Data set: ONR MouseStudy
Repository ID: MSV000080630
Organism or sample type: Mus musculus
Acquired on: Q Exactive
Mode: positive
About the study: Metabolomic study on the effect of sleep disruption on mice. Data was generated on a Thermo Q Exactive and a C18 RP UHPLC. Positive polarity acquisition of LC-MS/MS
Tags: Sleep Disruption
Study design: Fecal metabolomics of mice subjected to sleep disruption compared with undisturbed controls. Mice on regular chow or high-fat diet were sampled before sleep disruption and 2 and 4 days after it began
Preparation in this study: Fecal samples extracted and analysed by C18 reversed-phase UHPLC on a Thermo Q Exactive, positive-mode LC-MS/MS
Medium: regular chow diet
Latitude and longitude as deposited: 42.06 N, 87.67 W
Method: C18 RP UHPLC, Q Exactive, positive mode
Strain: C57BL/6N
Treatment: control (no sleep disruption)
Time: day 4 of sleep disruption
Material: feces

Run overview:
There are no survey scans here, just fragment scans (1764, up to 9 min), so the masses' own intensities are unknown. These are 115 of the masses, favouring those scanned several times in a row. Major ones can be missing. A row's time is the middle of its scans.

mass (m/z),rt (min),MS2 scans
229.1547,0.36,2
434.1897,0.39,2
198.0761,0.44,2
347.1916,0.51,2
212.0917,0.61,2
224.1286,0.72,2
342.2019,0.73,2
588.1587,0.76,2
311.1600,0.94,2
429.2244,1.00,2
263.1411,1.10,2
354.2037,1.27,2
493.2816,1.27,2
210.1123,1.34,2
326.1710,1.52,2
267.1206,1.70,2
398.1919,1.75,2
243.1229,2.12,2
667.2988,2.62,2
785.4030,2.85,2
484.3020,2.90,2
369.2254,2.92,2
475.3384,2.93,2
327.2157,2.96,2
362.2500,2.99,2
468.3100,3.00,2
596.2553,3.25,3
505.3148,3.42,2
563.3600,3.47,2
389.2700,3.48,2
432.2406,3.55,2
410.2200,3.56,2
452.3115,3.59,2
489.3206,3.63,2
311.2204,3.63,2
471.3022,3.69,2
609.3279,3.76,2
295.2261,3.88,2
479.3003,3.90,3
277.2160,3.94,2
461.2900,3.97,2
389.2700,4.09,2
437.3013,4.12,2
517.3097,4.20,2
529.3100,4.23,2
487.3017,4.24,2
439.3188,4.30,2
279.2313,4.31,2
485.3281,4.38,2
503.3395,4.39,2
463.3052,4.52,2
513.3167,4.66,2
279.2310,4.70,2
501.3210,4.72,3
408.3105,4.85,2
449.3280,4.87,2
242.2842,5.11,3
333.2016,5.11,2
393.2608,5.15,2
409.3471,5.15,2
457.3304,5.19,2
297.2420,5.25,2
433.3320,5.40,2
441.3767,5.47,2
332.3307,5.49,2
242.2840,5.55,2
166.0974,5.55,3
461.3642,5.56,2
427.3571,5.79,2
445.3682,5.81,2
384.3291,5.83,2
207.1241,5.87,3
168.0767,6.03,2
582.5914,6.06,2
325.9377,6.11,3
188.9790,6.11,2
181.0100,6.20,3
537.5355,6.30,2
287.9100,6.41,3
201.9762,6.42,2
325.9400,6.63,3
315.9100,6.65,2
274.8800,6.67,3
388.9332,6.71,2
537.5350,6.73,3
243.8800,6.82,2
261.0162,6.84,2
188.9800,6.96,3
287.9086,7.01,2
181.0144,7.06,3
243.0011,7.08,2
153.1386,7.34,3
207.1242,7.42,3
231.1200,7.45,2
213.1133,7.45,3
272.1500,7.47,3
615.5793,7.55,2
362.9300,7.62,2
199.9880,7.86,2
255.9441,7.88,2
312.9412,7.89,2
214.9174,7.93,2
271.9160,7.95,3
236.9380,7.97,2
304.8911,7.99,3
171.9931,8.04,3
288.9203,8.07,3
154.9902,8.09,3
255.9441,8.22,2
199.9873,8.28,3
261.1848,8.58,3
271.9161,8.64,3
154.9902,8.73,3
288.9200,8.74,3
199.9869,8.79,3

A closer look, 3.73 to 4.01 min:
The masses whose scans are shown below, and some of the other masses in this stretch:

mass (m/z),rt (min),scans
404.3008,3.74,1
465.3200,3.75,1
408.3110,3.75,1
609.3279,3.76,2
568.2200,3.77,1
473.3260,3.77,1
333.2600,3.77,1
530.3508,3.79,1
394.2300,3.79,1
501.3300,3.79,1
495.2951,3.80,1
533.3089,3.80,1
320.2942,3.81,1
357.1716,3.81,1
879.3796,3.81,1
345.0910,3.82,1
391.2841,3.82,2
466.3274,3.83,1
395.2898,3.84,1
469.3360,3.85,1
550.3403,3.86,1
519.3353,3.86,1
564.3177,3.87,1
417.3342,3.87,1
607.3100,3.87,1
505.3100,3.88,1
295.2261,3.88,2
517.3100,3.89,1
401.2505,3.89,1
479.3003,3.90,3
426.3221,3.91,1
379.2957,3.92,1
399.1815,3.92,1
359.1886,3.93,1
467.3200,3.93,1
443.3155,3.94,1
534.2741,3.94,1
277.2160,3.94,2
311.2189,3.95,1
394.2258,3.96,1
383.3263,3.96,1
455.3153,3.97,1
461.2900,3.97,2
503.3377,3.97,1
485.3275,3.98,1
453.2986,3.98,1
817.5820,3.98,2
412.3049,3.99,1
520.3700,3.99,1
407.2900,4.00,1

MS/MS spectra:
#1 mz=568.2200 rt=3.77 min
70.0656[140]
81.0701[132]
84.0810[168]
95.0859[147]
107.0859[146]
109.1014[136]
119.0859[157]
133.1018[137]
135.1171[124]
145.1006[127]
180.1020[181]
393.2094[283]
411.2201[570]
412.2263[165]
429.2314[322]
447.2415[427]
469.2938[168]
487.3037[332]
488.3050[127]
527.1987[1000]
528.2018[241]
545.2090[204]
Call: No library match. Candidate ion formulas, none certain: C27H38NO10S+ 0.12. Small ions: 135.1171 C10H15+, 133.1018 C10H13+, 119.0859 C9H11+, 109.1014 C8H13+, 107.0859 C8H11+, 95.0859 C7H11+, 84.0810 C5H10N+, 81.0701 C6H9+, 70.0656 C4H8N+. Often a marker: 84.0810 (lysine or pipecolate immonium); isomers are possible.

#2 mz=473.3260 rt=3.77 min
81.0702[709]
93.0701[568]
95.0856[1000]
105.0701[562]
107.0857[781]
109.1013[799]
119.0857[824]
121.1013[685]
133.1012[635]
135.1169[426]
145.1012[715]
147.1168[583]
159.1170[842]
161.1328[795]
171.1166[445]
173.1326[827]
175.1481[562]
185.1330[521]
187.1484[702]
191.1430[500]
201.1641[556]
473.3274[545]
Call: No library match. No confident formula. Small ions: 173.1326 C13H17+, 161.1328 C12H17+, 159.1170 C12H15+, 147.1168 C11H15+, 145.1012 C11H13+, 135.1169 C10H15+, 133.1012 C10H13+, 119.0857 C9H11+, 109.1013 C8H13+, 107.0857 C8H11+, 105.0701 C8H9+, 95.0856 C7H11+, 93.0701 C7H9+, 81.0702 C6H9+.

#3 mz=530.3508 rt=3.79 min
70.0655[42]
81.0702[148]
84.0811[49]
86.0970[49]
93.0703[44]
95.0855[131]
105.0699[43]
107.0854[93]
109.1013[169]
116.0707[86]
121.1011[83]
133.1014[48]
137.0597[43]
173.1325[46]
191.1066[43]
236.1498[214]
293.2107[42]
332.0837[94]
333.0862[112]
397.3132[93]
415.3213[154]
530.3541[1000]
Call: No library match. Candidate ion formulas, none certain: C28H52NO6S+ 0.16. Small ions: 173.1325 C13H17+, 133.1014 C10H13+, 116.0707 C5H10NO2+, 109.1013 C8H13+, 107.0854 C8H11+, 105.0699 C8H9+, 95.0855 C7H11+, 93.0703 C7H9+, 86.0970 C5H12N+, 84.0811 C5H10N+, 81.0702 C6H9+, 70.0655 C4H8N+. Often a marker: 86.0970 (leucine or isoleucine immonium), 84.0811 (lysine or pipecolate immonium), 70.0655 (proline immonium); isomers are possible.

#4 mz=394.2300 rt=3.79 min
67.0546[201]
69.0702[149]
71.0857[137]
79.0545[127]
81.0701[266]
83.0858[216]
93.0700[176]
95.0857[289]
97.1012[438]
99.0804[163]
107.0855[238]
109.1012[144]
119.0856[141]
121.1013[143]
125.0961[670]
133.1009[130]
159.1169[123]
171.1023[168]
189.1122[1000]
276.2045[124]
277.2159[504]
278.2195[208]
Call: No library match. No confident formula. Small ions: 159.1169 C12H15+, 119.0856 C9H11+, 109.1012 C8H13+, 107.0855 C8H11+, 97.1012 C7H13+, 95.0857 C7H11+, 93.0700 C7H9+, 83.0858 C6H11+, 81.0701 C6H9+, 79.0545 C6H7+, 71.0857 C5H11+, 69.0702 C5H9+, 67.0546 C5H7+.

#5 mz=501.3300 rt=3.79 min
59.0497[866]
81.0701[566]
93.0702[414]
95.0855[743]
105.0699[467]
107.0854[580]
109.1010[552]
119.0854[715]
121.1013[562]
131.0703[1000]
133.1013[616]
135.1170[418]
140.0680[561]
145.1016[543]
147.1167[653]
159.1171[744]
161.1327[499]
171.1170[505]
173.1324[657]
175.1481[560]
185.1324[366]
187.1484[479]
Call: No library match. No confident formula. Small ions: 173.1324 C13H17+, 171.1170 C13H15+, 161.1327 C12H17+, 159.1171 C12H15+, 147.1167 C11H15+, 145.1016 C11H13+, 135.1170 C10H15+, 133.1013 C10H13+, 119.0854 C9H11+, 109.1010 C8H13+, 107.0854 C8H11+, 105.0699 C8H9+, 95.0855 C7H11+, 93.0702 C7H9+, 81.0701 C6H9+, 59.0497 C3H7O+.

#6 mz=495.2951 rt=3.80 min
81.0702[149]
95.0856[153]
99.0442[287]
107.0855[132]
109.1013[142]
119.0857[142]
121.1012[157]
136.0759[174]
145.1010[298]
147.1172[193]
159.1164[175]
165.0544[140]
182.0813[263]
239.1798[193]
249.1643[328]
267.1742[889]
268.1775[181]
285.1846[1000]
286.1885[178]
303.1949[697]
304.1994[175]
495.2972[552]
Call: Tentative composition C27H43O8+. The call may need more than this one scan. Confidence 0.58.
Assigned peaks:
  495.2972 C27H43O8+ precursor
  303.1949 C19H27O3+
  285.1846 C19H25O2+
  267.1742 C19H23O+
  249.1643 C19H21+
  239.1798 C18H23+
  165.0544 C9H9O3+
  159.1164 C12H15+
  147.1172 C11H15+
  145.1010 C11H13+
  119.0857 C9H11+
  109.1013 C8H13+
  107.0855 C8H11+
  99.0442 C5H7O2+
  95.0856 C7H11+
  81.0702 C6H9+

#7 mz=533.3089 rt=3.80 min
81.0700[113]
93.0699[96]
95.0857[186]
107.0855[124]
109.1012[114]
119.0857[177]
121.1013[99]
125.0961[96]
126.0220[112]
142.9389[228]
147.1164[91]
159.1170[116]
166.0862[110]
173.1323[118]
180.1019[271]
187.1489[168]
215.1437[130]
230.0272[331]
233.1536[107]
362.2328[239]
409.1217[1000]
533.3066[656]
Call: Tentative composition C30H45O8+.

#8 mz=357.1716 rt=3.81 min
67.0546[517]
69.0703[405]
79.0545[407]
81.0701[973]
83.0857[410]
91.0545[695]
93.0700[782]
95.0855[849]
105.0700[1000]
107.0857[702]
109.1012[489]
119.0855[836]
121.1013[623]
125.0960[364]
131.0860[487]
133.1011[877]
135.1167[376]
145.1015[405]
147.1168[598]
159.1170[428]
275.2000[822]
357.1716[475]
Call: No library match. No confident formula. Small ions: 159.1170 C12H15+, 147.1168 C11H15+, 145.1015 C11H13+, 135.1167 C10H15+, 133.1011 C10H13+, 131.0860 C10H11+, 119.0855 C9H11+, 109.1012 C8H13+, 107.0857 C8H11+, 105.0700 C8H9+, 95.0855 C7H11+, 93.0700 C7H9+, 91.0545 C7H7+, 83.0857 C6H11+, 81.0701 C6H9+, 79.0545 C6H7+, 69.0703 C5H9+, 67.0546 C5H7+. Often a marker: 91.0545 (benzyl or tropylium); isomers are possible.

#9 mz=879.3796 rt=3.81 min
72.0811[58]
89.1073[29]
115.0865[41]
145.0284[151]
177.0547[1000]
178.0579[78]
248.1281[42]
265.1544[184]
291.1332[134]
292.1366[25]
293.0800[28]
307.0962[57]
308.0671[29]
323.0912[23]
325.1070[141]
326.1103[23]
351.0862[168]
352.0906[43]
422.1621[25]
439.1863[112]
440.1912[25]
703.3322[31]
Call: C48H55N4O12+; most likely C48H54N4O12 as [M+H]+. No structure assigned. Confidence 0.89.
Assigned peaks:
  291.1332 C15H19N2O4+
  265.1544 C14H21N2O3+
  248.1281 C14H18NO3+
  177.0547 C10H9O3+
  145.0284 C9H5O2+
  115.0865 C5H11N2O+
  72.0811 C4H10N+

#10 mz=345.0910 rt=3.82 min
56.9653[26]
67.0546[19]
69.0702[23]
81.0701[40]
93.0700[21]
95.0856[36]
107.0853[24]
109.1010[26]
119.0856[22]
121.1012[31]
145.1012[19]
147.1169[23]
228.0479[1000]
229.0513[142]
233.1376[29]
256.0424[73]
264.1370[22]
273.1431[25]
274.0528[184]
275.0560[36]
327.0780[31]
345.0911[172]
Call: C17H17N2O4S+; most likely C17H16N2O4S as [M+H]+. No structure assigned. Confidence 0.73.
Assigned peaks:
  345.0911 C17H17N2O4S+ precursor
  274.0528 C14H12NO3S+ loss of C3H5NO
  256.0424 C14H10NO2S+ loss of C3H7NO2
  228.0479 C13H10NOS+

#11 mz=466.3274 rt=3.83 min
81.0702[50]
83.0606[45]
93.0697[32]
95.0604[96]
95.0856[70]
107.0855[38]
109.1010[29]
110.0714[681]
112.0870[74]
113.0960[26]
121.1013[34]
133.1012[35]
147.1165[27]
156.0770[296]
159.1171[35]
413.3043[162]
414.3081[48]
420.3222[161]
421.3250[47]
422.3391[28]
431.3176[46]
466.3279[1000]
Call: Tentative composition C25H44N3O5+. Confidence 0.53.
Ranked candidates for C25H43N3O5 [M+H]+:
  10% O=C(O)CCCCCCCCCCCCCCCCCC(=O)NC(Cc1cnc[nH]1)C(=O)O (in silico)
  90% something else
Assigned peaks:
  466.3279 C25H44N3O5+ precursor
  422.3391 C24H44N3O3+ loss of CO2
  420.3222 C24H42N3O3+ loss of CH2O2
  159.1171 C12H15+
  156.0770 C6H10N3O2+
  147.1165 C11H15+
  133.1012 C10H13+
  112.0870 C5H10N3+
  110.0714 C5H8N3+
  109.1010 C8H13+
  107.0855 C8H11+
  95.0856 C7H11+
  95.0604 C5H7N2+
  93.0697 C7H9+
  83.0606 C4H7N2+
  81.0702 C6H9+

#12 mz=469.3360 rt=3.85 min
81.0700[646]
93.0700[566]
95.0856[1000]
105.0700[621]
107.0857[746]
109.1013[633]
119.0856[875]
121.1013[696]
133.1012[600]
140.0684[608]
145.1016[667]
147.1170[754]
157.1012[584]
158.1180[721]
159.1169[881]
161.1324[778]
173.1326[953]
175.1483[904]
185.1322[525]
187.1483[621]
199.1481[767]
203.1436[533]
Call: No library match. Candidate ion formulas, none certain: C24H45N4O5+ 0.15. Small ions: 173.1326 C13H17+, 161.1324 C12H17+, 159.1169 C12H15+, 157.1012 C12H13+, 147.1170 C11H15+, 145.1016 C11H13+, 133.1012 C10H13+, 119.0856 C9H11+, 109.1013 C8H13+, 107.0857 C8H11+, 105.0700 C8H9+, 95.0856 C7H11+, 93.0700 C7H9+, 81.0700 C6H9+.

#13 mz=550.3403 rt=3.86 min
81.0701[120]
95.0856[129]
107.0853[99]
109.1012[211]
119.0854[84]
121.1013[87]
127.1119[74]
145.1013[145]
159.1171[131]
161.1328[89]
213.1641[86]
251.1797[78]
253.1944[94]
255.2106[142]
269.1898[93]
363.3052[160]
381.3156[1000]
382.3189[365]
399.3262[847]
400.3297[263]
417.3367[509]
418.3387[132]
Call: C27H52NO8S+; most likely C27H48O8S as [M+NH4]+. No structure assigned. Confidence 0.96. Likely class: Steroids and steroid derivatives.
Ranked candidates for C27H48O8S [M+NH4]+:
  14% CC(CCCC(C)(O)COS(=O)(=O)O)C1CCC2C3C(O)CC4CC(O)CCC4(C)C3CC(O)C12C
  6% 5b-Cyprinol sulfate, CC(CCCC(CO)COS(=O)(=O)O)C1CCC2C3C(O)CC4CC(O)CCC4(C)C3CC(O)C12C
  3% CC(CO)C(CCC(C)C1CCC2C3C(O)CC4CC(O)CCC4(C)C3CC(O)C12C)OS(=O)(=O)O (in silico)
  77% something else
Assigned peaks:
  417.3367 C24H49O3S+
  399.3262 C24H47O2S+
  381.3156 C24H45OS+
  363.3052 C24H43S+
  269.1898 C19H25O+
  255.2106 C19H27+
  253.1944 C19H25+
  251.1797 C19H23+
  213.1641 C16H21+
  161.1328 C12H17+
  159.1171 C12H15+
  145.1013 C11H13+
  127.1119 C8H15O+
  119.0854 C9H11+
  109.1012 C8H13+
  107.0853 C8H11+
  95.0856 C7H11+
  81.0701 C6H9+

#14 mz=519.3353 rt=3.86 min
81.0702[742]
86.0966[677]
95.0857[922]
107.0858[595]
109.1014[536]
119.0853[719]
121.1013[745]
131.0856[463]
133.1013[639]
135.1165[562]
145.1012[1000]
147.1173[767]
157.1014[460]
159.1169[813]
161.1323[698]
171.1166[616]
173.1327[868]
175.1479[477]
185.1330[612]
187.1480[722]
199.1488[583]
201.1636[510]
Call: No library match. No confident formula. Small ions: 173.1327 C13H17+, 161.1323 C12H17+, 159.1169 C12H15+, 157.1014 C12H13+, 147.1173 C11H15+, 145.1012 C11H13+, 133.1013 C10H13+, 131.0856 C10H11+, 119.0853 C9H11+, 109.1014 C8H13+, 107.0858 C8H11+, 95.0857 C7H11+, 86.0966 C5H12N+, 81.0702 C6H9+. Often a marker: 86.0966 (leucine or isoleucine immonium); isomers are possible.

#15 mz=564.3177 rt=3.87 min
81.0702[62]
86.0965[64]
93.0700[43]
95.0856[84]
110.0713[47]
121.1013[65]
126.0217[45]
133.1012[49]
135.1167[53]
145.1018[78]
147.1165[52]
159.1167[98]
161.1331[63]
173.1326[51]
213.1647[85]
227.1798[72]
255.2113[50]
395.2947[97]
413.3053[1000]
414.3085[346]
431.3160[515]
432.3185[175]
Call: C27H50NO9S+; most likely C27H46O9S as [M+NH4]+. No structure assigned. Confidence 0.97. Likely class: Steroids and steroid derivatives.
Assigned peaks:
  431.3160 C24H47O4S+
  413.3053 C24H45O3S+
  395.2947 C24H43O2S+
  255.2113 C19H27+
  227.1798 C17H23+
  213.1647 C16H21+
  173.1326 C13H17+
  161.1331 C12H17+
  159.1167 C12H15+
  147.1165 C11H15+
  145.1018 C11H13+
  135.1167 C10H15+
  133.1012 C10H13+
  95.0856 C7H11+
  93.0700 C7H9+
  81.0702 C6H9+

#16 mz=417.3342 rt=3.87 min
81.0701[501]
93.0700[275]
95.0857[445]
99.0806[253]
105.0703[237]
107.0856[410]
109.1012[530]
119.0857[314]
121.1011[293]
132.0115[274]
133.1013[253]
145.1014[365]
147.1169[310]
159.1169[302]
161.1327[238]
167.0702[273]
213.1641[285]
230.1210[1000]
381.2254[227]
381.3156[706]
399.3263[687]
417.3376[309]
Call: The ion is C27H45O3+. Confidence 1.00. Likely class: Steroids and steroid derivatives.
Assigned peaks:
  417.3376 C27H45O3+ precursor
  399.3263 C27H43O2+ loss of H2O
  381.3156 C27H41O+ loss of 2 H2O
  213.1641 C16H21+
  167.0702 C9H11O3+
  161.1327 C12H17+
  159.1169 C12H15+
  147.1169 C11H15+
  145.1014 C11H13+
  133.1013 C10H13+
  119.0857 C9H11+
  109.1012 C8H13+
  107.0856 C8H11+
  105.0703 C8H9+
  99.0806 C6H11O+
  95.0857 C7H11+
  93.0700 C7H9+
  81.0701 C6H9+

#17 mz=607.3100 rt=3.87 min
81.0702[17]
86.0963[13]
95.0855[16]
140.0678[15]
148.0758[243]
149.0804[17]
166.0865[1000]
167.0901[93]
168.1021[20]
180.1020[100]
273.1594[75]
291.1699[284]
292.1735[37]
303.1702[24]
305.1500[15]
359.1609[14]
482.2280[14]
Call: Tentative composition C33H43N4O7+. Confidence 0.88. Likely class: Tetrapyrroles and derivatives.
Assigned peaks:
  291.1699 C16H23N2O3+
  273.1594 C16H21N2O2+
  180.1020 C10H14NO2+
  166.0865 C9H12NO2+
  148.0758 C9H10NO+

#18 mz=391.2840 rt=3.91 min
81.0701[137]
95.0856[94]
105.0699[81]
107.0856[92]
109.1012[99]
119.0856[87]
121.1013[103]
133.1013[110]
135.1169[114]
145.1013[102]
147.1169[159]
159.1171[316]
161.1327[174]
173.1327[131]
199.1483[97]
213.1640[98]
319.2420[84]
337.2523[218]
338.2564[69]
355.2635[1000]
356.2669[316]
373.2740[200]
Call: Likely cholic acid, CC(CCC(=O)O)C1CCC2C3C(O)CC4CC(O)CCC4(C)C3CC(O)C12C or a close isomer (C24H40O5, [M+H-H2O]+). Confidence 0.74. Likely class: Steroids and steroid derivatives.
Ranked candidates:
  35% cholic acid, CC(CCC(=O)O)C1CCC2C3C(O)CC4CC(O)CCC4(C)C3CC(O)C12C as [M+H-H2O]+
  4% CC(CCC(=O)O)C1CCC2C3CCC4CC(O)CCC4(C)C34OC4CC12C as [M+H]+
  4% 3beta-Hydroxy-11-oxo-5beta-cholan-24-oic Acid, CC(CCC(=O)O)C1CCC2C3CCC4CC(O)CCC4(C)C3C(=O)CC12C as [M+H]+
  4% CC(CCC(=O)O)C1CCC2C3C(O)CC4CC(O)CCC4(C)C3C(O)CC12C as [M+H-H2O]+
  4% 3alpha,12alpha,15alpha-Trihydroxy-5beta-cholan-24-oic Acid, CC(CCC(=O)O)C1CC(O)C2C3CCC4CC(O)CCC4(C)C3CC(O)C12C as [M+H-H2O]+
  49% something else
Assigned peaks:
  373.2740 C24H37O3+ loss of H2O
  355.2635 C24H35O2+ loss of 2 H2O
  337.2523 C24H33O+ loss of 3 H2O
  319.2420 C24H31+
  213.1640 C16H21+
  199.1483 C15H19+
  173.1327 C13H17+
  161.1327 C12H17+
  159.1171 C12H15+
  147.1169 C11H15+
  145.1013 C11H13+
  135.1169 C10H15+
  133.1013 C10H13+
  119.0856 C9H11+
  109.1012 C8H13+
  107.0856 C8H11+
  105.0699 C8H9+
  95.0856 C7H11+
  81.0701 C6H9+

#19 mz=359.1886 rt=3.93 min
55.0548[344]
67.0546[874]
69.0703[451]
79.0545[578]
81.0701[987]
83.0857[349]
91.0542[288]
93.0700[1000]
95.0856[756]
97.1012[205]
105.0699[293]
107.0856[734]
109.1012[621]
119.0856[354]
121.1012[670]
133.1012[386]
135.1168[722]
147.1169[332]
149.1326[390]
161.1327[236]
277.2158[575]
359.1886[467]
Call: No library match. Candidate ion formulas, none certain: C18H31O5S+ 0.20. Small ions: 161.1327 C12H17+, 149.1326 C11H17+, 147.1169 C11H15+, 135.1168 C10H15+, 133.1012 C10H13+, 119.0856 C9H11+, 109.1012 C8H13+, 107.0856 C8H11+, 105.0699 C8H9+, 97.1012 C7H13+, 95.0856 C7H11+, 93.0700 C7H9+, 91.0542 C7H7+, 83.0857 C6H11+, 81.0701 C6H9+, 79.0545 C6H7+, 69.0703 C5H9+, 67.0546 C5H7+, 55.0548 C4H7+. Often a marker: 91.0542 (benzyl or tropylium); isomers are possible.

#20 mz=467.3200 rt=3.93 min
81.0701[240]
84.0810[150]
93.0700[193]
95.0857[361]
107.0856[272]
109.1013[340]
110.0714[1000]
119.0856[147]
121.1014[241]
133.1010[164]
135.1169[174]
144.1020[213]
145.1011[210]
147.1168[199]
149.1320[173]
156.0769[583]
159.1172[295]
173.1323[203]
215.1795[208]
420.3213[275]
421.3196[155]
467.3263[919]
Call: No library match. No confident formula. Small ions: 159.1172 C12H15+, 147.1168 C11H15+, 145.1011 C11H13+, 135.1169 C10H15+, 133.1010 C10H13+, 119.0856 C9H11+, 109.1013 C8H13+, 107.0856 C8H11+, 95.0857 C7H11+, 93.0700 C7H9+, 84.0810 C5H10N+, 81.0701 C6H9+.

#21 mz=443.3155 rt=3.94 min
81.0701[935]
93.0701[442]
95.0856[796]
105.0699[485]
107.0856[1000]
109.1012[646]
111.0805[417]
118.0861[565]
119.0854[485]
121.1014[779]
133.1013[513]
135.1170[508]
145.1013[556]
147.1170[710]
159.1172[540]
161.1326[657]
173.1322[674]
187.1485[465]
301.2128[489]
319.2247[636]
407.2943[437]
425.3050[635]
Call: The ion is C28H43O4+. Confidence 1.00.
Assigned peaks:
  425.3050 C28H41O3+ loss of H2O
  407.2943 C28H39O2+ loss of 2 H2O
  319.2247 C20H31O3+
  187.1485 C14H19+
  173.1322 C13H17+
  161.1326 C12H17+
  159.1172 C12H15+
  147.1170 C11H15+
  145.1013 C11H13+
  135.1170 C10H15+
  133.1013 C10H13+
  119.0854 C9H11+
  111.0805 C7H11O+
  109.1012 C8H13+
  107.0856 C8H11+
  105.0699 C8H9+
  95.0856 C7H11+
  93.0701 C7H9+
  81.0701 C6H9+

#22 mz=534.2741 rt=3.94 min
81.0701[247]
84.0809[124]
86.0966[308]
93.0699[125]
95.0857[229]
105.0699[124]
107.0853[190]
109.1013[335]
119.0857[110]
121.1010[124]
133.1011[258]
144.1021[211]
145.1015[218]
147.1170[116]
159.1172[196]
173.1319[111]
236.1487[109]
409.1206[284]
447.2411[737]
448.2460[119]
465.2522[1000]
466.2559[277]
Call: Tentative composition C22H40N5O10+. The call may need more than this one scan. Confidence 0.70.
Assigned peaks:
  465.2522 C19H37N4O9+ loss of C3H3NO
  173.1319 C13H17+
  159.1172 C12H15+
  147.1170 C11H15+
  145.1015 C11H13+
  144.1021 C7H14NO2+
  133.1011 C10H13+
  119.0857 C9H11+
  109.1013 C8H13+
  107.0853 C8H11+
  105.0699 C8H9+
  95.0857 C7H11+
  93.0699 C7H9+
  86.0966 C5H12N+
  84.0809 C5H10N+
  81.0701 C6H9+

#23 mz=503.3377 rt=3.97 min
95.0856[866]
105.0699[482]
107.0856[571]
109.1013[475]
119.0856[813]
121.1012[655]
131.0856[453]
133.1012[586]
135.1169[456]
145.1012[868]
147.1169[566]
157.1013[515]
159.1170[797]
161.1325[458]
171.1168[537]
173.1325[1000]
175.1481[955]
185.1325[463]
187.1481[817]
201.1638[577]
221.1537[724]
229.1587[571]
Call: Tentatively ilexgeninA, CC1CCC2(C(=O)O)CCC3(C)C(=CCC4C5(C)CCC(O)C(C)(C(=O)O)C5CCC43C)C2C1(C)O or a related isomer (C30H46O6, [M+H]+). Confidence 0.55. Likely class: Prenol lipids.
Assigned peaks:
  229.1587 C16H21O+
  221.1537 C14H21O2+
  201.1638 C15H21+
  187.1481 C14H19+
  185.1325 C14H17+
  175.1481 C13H19+
  173.1325 C13H17+
  171.1168 C13H15+
  161.1325 C12H17+
  159.1170 C12H15+
  157.1013 C12H13+
  147.1169 C11H15+
  145.1012 C11H13+
  135.1169 C10H15+
  133.1012 C10H13+
  131.0856 C10H11+
  119.0856 C9H11+
  109.1013 C8H13+
  107.0856 C8H11+
  105.0699 C8H9+
  95.0856 C7H11+

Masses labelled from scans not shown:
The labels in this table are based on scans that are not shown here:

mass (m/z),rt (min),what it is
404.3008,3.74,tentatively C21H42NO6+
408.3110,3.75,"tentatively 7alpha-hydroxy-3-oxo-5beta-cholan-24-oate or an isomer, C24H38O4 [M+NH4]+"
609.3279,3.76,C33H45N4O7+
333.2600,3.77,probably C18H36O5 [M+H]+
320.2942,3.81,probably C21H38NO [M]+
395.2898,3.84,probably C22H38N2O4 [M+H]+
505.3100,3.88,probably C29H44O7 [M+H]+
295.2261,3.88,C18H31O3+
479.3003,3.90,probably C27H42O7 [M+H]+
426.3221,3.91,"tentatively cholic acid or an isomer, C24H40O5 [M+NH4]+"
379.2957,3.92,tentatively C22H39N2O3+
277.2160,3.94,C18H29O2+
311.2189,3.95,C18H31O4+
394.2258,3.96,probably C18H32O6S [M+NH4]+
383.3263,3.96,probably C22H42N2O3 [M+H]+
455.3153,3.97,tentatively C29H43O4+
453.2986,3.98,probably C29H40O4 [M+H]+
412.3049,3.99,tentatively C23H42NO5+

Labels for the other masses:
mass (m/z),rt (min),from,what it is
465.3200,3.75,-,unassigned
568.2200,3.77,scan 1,unassigned
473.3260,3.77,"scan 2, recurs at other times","unassigned (perhaps background, or a peak's tail)"
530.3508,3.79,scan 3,unassigned
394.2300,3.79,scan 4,unassigned
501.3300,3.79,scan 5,unassigned
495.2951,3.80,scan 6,tentatively C27H43O8+
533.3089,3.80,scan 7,tentatively C30H45O8+
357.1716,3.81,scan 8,unassigned
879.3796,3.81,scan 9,probably C48H54N4O12 [M+H]+
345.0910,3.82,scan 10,probably C17H16N2O4S [M+H]+
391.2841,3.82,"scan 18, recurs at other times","likely cholic acid or an isomer, C24H40O5 [M+H-H2O]+ (perhaps background, or a peak's tail)"
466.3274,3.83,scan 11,tentatively C25H44N3O5+
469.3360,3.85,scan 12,unassigned
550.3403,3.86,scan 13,probably C27H48O8S [M+NH4]+
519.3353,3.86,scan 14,unassigned
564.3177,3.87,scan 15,probably C27H46O9S [M+NH4]+
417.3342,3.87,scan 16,C27H45O3+
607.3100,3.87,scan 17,tentatively C33H43N4O7+
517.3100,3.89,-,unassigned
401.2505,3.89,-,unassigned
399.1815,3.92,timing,probably [M+Na]+ of the molecule that gives 394.2258 (C18H32O6S)
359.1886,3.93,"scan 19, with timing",probably [M+H-H2O]+ of the molecule that gives 394.2258 (C18H32O6S)
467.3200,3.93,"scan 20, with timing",probably [M+H-2H2O]+ of the molecule that gives 503.3377 (tentatively ilexgeninA or an isomer)
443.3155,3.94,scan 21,C28H43O4+
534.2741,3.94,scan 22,tentatively C22H40N5O10+
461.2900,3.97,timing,probably [M+H-H2O]+ of the molecule that gives 479.3003 (C27H42O7)
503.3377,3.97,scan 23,"tentatively ilexgeninA or an isomer, C30H46O6 [M+H]+"
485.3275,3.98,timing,probably [M+H-H2O]+ of the molecule that gives 503.3377 (tentatively ilexgeninA or an isomer)
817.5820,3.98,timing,probably [2M+H]+ of the molecule that gives 426.3221 (tentatively cholic acid or an isomer)
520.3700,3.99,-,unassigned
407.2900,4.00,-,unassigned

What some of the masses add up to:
- At 3.90 min, 2 masses probably come from one molecule, C27H42O7: 479.3003 [M+H]+ and 461.2900 [M+H-H2O]+.
- At 3.91 min, 2 masses probably come from one molecule, tentatively cholic acid or an isomer (C24H40O5): 426.3221 [M+NH4]+ and 817.5820 [2M+H]+.
- At 3.96 min, 3 masses probably come from one molecule, C18H32O6S: 394.2258 [M+NH4]+, 399.1815 [M+Na]+ and 359.1886 [M+H-H2O]+.
- At 3.97 min, 3 masses probably come from one molecule, tentatively ilexgeninA or an isomer (C30H46O6): 503.3377 [M+H]+, 485.3275 [M+H-H2O]+ and 467.3200 [M+H-2H2O]+.